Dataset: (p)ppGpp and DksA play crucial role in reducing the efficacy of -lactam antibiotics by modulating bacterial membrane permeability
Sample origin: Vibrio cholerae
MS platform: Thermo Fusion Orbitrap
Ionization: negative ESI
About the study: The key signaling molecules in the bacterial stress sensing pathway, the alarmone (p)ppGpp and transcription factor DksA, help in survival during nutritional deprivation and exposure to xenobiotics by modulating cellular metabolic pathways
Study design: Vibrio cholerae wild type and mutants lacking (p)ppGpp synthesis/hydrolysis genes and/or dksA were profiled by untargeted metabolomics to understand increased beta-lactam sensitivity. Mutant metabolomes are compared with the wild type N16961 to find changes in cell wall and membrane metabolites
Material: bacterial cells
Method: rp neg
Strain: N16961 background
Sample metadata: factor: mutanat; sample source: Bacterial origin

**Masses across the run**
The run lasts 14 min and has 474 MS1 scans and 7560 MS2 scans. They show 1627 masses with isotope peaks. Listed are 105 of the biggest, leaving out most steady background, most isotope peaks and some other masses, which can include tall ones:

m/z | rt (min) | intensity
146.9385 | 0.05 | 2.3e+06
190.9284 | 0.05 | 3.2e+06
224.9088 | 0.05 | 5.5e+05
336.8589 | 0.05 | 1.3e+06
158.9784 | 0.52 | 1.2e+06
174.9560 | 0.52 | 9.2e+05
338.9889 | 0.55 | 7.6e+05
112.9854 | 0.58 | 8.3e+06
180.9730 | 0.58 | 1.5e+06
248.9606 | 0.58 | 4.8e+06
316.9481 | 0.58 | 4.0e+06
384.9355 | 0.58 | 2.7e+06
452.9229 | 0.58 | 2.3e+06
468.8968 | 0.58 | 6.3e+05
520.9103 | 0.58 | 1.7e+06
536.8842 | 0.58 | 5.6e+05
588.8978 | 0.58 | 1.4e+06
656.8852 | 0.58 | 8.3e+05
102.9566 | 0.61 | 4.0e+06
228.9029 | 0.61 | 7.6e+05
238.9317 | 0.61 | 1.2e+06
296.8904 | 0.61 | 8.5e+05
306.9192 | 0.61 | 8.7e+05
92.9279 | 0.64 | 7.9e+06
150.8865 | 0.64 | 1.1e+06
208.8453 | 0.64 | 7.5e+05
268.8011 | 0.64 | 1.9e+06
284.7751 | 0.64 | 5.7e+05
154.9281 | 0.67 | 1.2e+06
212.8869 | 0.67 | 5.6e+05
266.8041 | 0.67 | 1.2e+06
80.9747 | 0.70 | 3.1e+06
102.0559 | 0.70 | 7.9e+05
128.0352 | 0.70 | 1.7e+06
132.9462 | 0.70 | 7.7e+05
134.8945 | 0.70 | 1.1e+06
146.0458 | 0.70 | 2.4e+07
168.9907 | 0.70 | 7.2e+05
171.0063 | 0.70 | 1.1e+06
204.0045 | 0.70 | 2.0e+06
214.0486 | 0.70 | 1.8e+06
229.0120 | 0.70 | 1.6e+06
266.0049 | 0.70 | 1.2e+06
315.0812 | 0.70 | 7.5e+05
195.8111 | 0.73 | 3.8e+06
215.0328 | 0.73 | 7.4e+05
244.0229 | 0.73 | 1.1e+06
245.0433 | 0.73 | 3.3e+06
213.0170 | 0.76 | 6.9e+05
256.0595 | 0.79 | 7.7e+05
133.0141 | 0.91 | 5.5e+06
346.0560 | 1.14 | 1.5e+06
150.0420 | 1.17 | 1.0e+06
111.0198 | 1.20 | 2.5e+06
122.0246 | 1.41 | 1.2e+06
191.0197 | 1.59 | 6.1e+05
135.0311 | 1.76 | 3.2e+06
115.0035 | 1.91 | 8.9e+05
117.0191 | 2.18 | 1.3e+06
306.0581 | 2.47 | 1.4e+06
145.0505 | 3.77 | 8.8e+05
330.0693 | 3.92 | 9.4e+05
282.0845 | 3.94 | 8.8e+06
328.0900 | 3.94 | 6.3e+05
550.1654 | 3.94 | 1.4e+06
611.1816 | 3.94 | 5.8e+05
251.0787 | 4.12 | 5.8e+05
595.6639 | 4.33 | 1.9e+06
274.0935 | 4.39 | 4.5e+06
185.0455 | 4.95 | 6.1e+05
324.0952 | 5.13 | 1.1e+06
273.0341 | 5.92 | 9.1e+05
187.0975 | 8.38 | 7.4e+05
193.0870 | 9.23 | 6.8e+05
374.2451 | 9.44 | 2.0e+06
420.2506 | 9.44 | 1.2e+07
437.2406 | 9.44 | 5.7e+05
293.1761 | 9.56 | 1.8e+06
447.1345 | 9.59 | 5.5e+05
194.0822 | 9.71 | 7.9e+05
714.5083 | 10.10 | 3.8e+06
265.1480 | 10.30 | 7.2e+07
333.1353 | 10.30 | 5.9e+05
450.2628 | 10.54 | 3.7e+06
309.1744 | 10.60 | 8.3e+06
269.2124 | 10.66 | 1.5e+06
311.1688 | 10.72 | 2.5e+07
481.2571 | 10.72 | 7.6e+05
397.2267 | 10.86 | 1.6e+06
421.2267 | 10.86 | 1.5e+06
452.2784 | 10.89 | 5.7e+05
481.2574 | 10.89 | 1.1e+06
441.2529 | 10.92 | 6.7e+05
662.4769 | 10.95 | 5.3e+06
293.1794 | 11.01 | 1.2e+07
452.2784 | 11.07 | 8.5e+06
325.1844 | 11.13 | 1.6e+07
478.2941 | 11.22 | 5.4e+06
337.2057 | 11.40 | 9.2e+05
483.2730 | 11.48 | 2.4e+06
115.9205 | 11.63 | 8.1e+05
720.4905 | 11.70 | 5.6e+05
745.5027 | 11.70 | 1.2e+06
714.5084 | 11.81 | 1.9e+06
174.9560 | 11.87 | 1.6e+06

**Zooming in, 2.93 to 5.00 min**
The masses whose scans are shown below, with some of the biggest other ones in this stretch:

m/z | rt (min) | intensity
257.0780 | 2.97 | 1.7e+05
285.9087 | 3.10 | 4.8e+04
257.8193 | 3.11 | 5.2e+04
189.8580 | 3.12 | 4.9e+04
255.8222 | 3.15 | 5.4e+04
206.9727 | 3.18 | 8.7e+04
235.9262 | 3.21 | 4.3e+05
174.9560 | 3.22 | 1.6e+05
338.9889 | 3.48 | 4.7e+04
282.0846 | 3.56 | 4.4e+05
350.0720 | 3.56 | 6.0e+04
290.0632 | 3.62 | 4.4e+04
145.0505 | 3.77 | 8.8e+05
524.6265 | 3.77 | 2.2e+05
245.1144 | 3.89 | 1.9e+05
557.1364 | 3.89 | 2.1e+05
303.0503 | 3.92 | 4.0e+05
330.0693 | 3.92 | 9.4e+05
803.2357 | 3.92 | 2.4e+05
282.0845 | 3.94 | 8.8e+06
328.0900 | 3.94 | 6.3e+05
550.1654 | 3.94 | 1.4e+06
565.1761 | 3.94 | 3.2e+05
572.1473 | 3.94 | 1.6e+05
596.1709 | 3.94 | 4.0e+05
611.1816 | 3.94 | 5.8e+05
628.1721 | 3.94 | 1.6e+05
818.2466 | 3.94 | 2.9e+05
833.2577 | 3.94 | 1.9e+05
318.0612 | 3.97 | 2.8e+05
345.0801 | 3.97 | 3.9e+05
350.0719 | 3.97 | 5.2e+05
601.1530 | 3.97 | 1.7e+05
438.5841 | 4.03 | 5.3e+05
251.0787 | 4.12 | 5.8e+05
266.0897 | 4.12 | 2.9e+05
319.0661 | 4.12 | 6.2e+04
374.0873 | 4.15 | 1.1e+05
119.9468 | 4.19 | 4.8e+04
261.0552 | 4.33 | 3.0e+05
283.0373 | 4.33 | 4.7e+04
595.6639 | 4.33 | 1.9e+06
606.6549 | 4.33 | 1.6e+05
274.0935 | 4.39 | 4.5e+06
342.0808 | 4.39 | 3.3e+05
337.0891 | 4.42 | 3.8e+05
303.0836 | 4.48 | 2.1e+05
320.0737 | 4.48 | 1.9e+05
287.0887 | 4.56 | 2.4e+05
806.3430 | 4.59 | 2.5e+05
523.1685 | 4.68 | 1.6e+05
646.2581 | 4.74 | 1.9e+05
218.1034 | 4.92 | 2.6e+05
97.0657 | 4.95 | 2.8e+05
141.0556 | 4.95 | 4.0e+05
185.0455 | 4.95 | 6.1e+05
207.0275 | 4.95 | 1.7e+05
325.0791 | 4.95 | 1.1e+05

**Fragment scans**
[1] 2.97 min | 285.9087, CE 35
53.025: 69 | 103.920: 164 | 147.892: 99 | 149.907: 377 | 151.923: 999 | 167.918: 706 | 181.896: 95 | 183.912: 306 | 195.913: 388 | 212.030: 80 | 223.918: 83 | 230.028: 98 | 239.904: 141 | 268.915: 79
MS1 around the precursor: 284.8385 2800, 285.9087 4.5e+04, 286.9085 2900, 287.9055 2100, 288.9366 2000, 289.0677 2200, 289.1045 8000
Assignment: Likely inorganic or metal-containing ion.

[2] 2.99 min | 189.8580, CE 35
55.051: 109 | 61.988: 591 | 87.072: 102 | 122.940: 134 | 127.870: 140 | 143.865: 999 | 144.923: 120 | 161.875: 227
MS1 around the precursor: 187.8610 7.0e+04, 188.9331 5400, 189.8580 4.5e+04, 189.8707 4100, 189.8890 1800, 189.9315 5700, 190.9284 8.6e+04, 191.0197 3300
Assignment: Likely inorganic or metal-containing ion. This scan alone may not settle the call.

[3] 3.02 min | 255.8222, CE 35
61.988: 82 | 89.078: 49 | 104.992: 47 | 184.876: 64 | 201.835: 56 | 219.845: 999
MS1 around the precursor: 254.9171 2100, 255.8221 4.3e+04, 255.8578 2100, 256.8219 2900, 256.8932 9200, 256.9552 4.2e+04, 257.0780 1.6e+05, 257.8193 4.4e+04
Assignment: Likely inorganic or metal-containing ion.

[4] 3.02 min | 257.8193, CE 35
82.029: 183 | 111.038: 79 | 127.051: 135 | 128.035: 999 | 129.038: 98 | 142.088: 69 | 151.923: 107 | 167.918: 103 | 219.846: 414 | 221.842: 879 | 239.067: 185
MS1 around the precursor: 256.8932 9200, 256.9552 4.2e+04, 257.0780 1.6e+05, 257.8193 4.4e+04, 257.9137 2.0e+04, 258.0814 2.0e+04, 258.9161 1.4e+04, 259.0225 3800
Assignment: Likely inorganic or metal-containing ion. This scan alone may not settle the call. The spectrum may be mixed.

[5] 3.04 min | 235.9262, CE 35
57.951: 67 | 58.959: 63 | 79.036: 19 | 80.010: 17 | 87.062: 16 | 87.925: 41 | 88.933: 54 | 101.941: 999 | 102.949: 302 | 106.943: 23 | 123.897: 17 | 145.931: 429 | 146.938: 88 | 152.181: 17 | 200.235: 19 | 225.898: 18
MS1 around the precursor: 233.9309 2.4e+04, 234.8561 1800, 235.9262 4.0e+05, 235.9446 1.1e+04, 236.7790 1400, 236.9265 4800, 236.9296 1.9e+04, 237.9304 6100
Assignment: Likely inorganic or metal-containing ion.

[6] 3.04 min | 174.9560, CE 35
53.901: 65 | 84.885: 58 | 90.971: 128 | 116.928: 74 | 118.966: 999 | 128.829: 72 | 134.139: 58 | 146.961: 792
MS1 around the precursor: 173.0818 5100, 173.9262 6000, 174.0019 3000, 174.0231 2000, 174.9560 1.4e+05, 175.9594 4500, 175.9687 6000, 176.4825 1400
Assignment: Reads as calcium adduct ion (CaC3H3O6-).

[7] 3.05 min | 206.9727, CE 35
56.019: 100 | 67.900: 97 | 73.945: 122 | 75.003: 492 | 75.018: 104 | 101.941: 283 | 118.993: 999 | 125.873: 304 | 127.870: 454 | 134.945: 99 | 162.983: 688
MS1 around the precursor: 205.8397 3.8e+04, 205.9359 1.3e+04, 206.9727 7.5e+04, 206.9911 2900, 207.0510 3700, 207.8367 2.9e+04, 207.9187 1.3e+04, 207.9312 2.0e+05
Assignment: Likely inorganic or metal-containing ion.

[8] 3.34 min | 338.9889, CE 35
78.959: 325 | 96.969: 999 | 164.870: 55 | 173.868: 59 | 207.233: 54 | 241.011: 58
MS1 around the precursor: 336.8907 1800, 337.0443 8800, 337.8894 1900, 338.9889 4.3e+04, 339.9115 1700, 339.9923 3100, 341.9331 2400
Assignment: C6H13O12P2-; most likely C6H14O12P2 as [M-H]-. No structure assigned. Likely class: Organooxygen compounds.
Annotated peaks: 78.959 O3P-; 96.969 H2O4P-; 241.011 C6H10O8P- (H3PO4 lost)

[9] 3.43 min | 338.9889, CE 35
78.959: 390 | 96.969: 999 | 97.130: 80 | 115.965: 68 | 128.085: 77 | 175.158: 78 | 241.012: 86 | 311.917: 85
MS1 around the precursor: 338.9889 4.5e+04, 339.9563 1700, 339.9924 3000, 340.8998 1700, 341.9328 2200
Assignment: C6H13O12P2-; most likely C6H14O12P2 as [M-H]-. No structure assigned. Likely class: Organooxygen compounds.
Annotated peaks: 78.959 O3P-; 96.969 H2O4P-; 241.012 C6H10O8P- (H3PO4 lost)

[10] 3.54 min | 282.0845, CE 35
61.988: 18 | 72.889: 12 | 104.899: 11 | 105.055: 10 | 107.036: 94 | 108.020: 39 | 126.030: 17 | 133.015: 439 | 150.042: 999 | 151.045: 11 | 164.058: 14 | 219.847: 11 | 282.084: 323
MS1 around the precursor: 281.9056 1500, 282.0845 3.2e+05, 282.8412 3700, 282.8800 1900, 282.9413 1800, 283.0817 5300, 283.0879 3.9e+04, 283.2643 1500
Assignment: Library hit: Guanosine; C10H13N5O5; [M-H]-; Nc1nc(=O)c2ncn(C3OC(CO)C(O)C3O)c2[nH]1.
Annotated peaks: 107.036 C4H3N4-; 108.020 C4H2N3O-; 126.030 C4H4N3O2-; 150.042 C5H4N5O- (piece *n1cnc2c(=O)nc(N)[nH]c21); 282.084 C10H12N5O5- precursor

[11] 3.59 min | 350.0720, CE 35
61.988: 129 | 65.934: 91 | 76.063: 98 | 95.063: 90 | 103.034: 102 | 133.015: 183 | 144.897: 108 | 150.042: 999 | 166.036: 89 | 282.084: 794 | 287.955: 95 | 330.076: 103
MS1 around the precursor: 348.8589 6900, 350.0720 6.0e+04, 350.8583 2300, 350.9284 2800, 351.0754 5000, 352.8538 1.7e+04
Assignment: Appears at about the same time as scan 10, and the two masses fit one molecule, C10H13N5O5, as [M-H]- there and [M-H+HCOONa]- here. That would make the ion C11H13N5NaO7-.
Annotated peaks: 150.042 C5H4N5O-; 282.084 C10H12N5O5- (CHNaO2 lost)

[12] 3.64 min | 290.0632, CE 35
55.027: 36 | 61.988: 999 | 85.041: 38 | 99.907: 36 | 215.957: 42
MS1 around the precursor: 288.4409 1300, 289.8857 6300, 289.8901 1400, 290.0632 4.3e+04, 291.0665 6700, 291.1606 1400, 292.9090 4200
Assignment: Level 4: C9H12N3O8-.

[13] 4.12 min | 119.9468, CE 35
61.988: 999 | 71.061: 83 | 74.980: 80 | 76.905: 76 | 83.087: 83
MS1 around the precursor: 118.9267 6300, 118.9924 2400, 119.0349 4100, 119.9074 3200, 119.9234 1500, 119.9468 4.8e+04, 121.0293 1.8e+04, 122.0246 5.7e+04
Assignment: No formula scored well. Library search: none.

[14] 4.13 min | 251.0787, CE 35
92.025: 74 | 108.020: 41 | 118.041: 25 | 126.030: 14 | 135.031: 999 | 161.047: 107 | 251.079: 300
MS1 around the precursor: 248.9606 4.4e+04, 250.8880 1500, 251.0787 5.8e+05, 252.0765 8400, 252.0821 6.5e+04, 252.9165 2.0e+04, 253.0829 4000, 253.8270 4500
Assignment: [M-H]-, C10H12N4O4, O=c1[nH]cnc2c1ncn2C1CC(O)C(CO)O1, Deoxyinosine [level 2].
Annotated peaks: 92.025 C4H2N3-; 108.020 C4H2N3O-; 118.041 C6H4N3-; 126.030 C4H4N3O2-; 135.031 C5H3N4O- (piece *n1cnc2c(=O)[nH]cnc21); 161.047 C7H5N4O- (C3H6O3 lost); 251.079 C10H11N4O4- precursor

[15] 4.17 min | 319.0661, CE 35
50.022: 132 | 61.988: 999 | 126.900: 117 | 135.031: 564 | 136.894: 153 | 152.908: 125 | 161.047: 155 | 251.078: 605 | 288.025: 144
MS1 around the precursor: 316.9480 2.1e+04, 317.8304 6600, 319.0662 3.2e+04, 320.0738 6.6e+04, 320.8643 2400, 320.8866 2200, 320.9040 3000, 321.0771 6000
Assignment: Elutes with scan 14, and together they fit one molecule, C10H12N4O4, as [M-H]- there and [M-H+HCOONa]- here. The ion is then C11H12N4NaO6-.
Annotated peaks: 135.031 C5H3N4O-; 161.047 C7H5N4O-; 251.078 C10H11N4O4- (CHNaO2 lost)

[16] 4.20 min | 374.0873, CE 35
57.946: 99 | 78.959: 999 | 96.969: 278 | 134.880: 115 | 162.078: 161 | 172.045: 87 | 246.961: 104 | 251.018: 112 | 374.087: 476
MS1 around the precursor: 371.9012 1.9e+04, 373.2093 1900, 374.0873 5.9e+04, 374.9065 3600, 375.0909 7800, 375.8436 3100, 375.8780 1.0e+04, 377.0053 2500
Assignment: C12H17N5O7P-; most likely C12H18N5O7P as [M-H]-. No structure assigned.
Annotated peaks: 78.959 O3P-; 96.969 H2O4P-; 162.078 C7H8N5-; 251.018 C5H8N4O6P-; 374.087 C12H17N5O7P- precursor
Structure candidates for C12H18N5O7P [M-H]-, most likely first: CCNc1ncnc2c1ncn2C1OC(COP(=O)(O)O)C(O)C1O (in silico), p=0.14; CN(C)c1ncnc2c1ncn2C1OC(CO)C(OP(=O)(O)O)C1O, p=0.08; N(6),N(6)-dimethyl-AMP, CN(C)c1ncnc2c1ncn2C1OC(COP(=O)(O)O)C(O)C1O, p=0.07; something else, p=0.71

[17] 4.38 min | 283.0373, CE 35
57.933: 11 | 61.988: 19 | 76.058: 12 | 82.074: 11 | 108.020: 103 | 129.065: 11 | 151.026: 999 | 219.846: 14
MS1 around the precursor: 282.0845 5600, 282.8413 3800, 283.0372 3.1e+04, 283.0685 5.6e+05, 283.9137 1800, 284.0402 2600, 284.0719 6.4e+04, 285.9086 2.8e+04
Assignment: C9H12N2NaO5S-; most likely C9H14N2O5S as [M+Na-2H]-. No structure assigned. Another ion of the same compound would help confirm this.

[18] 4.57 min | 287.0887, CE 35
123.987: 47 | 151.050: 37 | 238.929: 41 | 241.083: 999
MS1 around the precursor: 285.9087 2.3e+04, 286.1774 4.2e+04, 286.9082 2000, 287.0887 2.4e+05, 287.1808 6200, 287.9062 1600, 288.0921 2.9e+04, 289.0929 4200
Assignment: Ion formula C11H15N2O7-; adduct and structure open.
Annotated peaks: 241.083 C10H13N2O5- (CH2O2 lost)

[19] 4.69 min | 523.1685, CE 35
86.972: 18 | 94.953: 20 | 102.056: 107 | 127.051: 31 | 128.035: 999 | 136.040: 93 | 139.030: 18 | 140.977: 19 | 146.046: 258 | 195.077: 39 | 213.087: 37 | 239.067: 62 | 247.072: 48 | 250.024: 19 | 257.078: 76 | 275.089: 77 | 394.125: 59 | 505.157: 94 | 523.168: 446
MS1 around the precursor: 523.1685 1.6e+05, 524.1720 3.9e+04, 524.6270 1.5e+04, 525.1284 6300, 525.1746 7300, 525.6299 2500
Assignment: C22H27N4O11-; most likely C22H28N4O11 as [M-H]-. No structure assigned.
Annotated peaks: 102.056 C4H8NO2-; 128.035 C5H6NO3-; 136.040 C7H6NO2-; 146.046 C5H8NO4-; 239.067 C10H11N2O5-; 247.072 C12H11N2O4-; 257.078 C10H13N2O6-; 275.089 C10H15N2O7-; 394.125 C17H20N3O8-; 505.157 C22H25N4O10- (H2O lost); 523.168 C22H27N4O11- precursor
Structure candidates for C22H28N4O11 [M-H]-, most likely first: Nc1ccc(C(=O)NC(CCC(=O)NC(CCC(=O)NC(CCC(=O)O)C(=O)O)C(=O)O)C(=O)O)cc1, p=0.49; Nc1ccc(C(=O)NC(CCC(=O)O)C(=O)NC(CCC(=O)O)C(=O)NC(CCC(=O)O)C(=O)O)cc1, p=0.03; something else, p=0.48

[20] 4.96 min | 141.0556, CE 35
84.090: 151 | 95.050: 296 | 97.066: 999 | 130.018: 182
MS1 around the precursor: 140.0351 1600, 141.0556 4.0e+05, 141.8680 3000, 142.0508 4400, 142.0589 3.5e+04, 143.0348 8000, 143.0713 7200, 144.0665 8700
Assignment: Ion formula C7H9O3-; adduct and structure open.
Annotated peaks: 95.050 C6H7O- (CH2O2 lost); 97.066 C6H9O- (CO2 lost)

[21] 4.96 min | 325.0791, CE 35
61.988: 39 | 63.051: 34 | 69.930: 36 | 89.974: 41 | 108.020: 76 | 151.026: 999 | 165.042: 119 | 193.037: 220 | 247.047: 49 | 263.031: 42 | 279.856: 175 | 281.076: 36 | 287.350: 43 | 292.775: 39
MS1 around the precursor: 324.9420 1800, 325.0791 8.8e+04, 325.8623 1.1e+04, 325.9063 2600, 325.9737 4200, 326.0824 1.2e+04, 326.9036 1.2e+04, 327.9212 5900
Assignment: C12H13N4O7-; most likely C12H14N4O7 as [M-H]-. No structure assigned.
Annotated peaks: 108.020 C4H2N3O-; 151.026 C5H3N4O2-; 165.042 C6H5N4O2-; 193.037 C7H5N4O3-; 247.047 C10H7N4O4- (C2H6O3 lost); 263.031 C11H7N2O6- (CH6N2O lost)
Structure candidates for C12H14N4O7 [M-H]-, most likely first: CC(=O)OCC1OC(n2cnc3c(=O)[nH]c(=O)[nH]c32)C(O)C1O, p=0.49; something else, p=0.51

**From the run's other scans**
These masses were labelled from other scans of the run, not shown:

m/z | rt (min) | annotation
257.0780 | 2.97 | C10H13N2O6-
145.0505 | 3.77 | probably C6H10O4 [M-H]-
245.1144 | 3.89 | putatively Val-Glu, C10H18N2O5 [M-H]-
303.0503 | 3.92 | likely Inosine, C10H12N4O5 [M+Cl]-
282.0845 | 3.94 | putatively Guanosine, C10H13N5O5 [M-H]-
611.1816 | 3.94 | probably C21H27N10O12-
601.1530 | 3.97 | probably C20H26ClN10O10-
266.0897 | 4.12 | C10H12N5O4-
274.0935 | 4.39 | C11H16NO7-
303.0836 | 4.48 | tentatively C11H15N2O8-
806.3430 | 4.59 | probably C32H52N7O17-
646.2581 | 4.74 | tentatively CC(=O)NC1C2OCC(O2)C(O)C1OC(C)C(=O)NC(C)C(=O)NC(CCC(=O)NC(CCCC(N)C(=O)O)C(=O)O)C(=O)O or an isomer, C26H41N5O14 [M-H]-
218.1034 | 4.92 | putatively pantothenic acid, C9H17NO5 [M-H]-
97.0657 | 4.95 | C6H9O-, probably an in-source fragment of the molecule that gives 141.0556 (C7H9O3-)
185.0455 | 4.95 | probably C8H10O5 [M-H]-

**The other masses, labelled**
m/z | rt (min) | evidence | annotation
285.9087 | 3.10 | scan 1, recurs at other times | probably an inorganic or metal-containing ion (perhaps background, or a peak's tail)
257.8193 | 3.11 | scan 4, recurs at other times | probably an inorganic or metal-containing ion (perhaps background, or a peak's tail)
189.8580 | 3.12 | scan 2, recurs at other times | probably an inorganic or metal-containing ion (perhaps background, or a peak's tail)
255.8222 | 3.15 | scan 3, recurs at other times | probably an inorganic or metal-containing ion (perhaps background, or a peak's tail)
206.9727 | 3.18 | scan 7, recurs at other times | probably an inorganic or metal-containing ion (perhaps background, or a peak's tail)
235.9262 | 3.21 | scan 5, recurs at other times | probably an inorganic or metal-containing ion (perhaps background, or a peak's tail)
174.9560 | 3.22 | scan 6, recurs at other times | probably a calcium adduct ion (perhaps background, or a peak's tail)
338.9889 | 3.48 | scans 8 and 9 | probably C6H14O12P2 [M-H]-
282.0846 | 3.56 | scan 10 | putatively Guanosine, C10H13N5O5 [M-H]-
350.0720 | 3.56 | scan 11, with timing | probably [M-H+HCOONa]- of the molecule that gives 282.0846 (putatively Guanosine)
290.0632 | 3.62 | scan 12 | C9H12N3O8-
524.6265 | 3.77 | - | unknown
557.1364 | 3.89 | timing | probably [2M+Na-2H]- of the molecule that gives 303.0503 (likely Inosine)
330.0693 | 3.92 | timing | probably [M+NO3]- of the molecule that gives 303.0503 (likely Inosine)
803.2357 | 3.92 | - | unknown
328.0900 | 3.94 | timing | probably [M+HCOO]- of the molecule that gives 282.0845 (putatively Guanosine)
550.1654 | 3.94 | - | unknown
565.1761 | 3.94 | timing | probably [2M-H]- of the molecule that gives 282.0845 (putatively Guanosine)
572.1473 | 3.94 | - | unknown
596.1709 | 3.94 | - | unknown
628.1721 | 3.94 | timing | probably [M+NO3]- of the molecule that gives 611.1816 (C20H26N10O10)
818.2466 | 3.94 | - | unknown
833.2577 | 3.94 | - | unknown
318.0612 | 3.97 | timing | probably [M+Cl]- of the molecule that gives 282.0845 (putatively Guanosine)
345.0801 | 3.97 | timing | probably [M+NO3]- of the molecule that gives 282.0845 (putatively Guanosine)
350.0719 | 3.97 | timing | probably [M-H+HCOONa]- of the molecule that gives 282.0845 (putatively Guanosine)
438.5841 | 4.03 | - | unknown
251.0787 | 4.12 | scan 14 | putatively Deoxyinosine, C10H12N4O4 [M-H]-
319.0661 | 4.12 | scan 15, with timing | probably [M-H+HCOONa]- of the molecule that gives 251.0787 (putatively Deoxyinosine)
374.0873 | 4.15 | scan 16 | probably C12H18N5O7P [M-H]-
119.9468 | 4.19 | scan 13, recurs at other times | unknown (perhaps background, or a peak's tail)
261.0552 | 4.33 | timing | probably [M-H]- of the molecule that gives 283.0373 (C9H14N2O5S)
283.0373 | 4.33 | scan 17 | probably C9H14N2O5S [M+Na-2H]-
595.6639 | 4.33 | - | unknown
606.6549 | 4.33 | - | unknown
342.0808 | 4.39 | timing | probably [M-H+HCOONa]- of the molecule that gives 274.0935 (C11H17NO7)
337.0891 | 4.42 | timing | probably [M+NO3]- of the molecule that gives 274.0935 (C11H17NO7)
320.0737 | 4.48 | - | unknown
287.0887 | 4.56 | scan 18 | C11H15N2O7-
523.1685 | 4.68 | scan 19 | probably C22H28N4O11 [M-H]-
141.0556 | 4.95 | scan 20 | C7H9O3-
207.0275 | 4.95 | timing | probably [M+Na-2H]- of the molecule that gives 185.0455 (C8H10O5)
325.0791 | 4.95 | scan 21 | probably C12H14N4O7 [M-H]-

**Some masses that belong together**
- At 3.56 min, 2 masses probably come from one molecule, putatively Guanosine (C10H13N5O5): 282.0846 [M-H]- and 350.0720 [M-H+HCOONa]-.
- At 3.92 min, 3 masses probably come from one molecule, likely Inosine (C10H12N4O5): 303.0503 [M+Cl]-, 330.0693 [M+NO3]- and 557.1364 [2M+Na-2H]-.
- At 3.94 min, 6 masses probably come from one molecule, putatively Guanosine (C10H13N5O5): 282.0845 [M-H]-, 328.0900 [M+HCOO]-, 318.0612 [M+Cl]-, 345.0801 [M+NO3]-, 350.0719 [M-H+HCOONa]- and 565.1761 [2M-H]-.
- At 3.94 min, 2 masses probably come from one molecule, C20H26N10O10: 611.1816 [M+HCOO]- and 628.1721 [M+NO3]-.
- At 4.12 min, 2 masses probably come from one molecule, putatively Deoxyinosine (C10H12N4O4): 251.0787 [M-H]- and 319.0661 [M-H+HCOONa]-.
- At 4.33 min, 2 masses probably come from one molecule, C9H14N2O5S: 283.0373 [M+Na-2H]- and 261.0552 [M-H]-.
- At 4.39 min, 3 masses probably come from one molecule, C11H17NO7: 274.0935 [M-H]-, 337.0891 [M+NO3]- and 342.0808 [M-H+HCOONa]-.
- At 4.95 min, 2 masses probably come from one molecule, C8H10O5: 185.0455 [M-H]- and 207.0275 [M+Na-2H]-.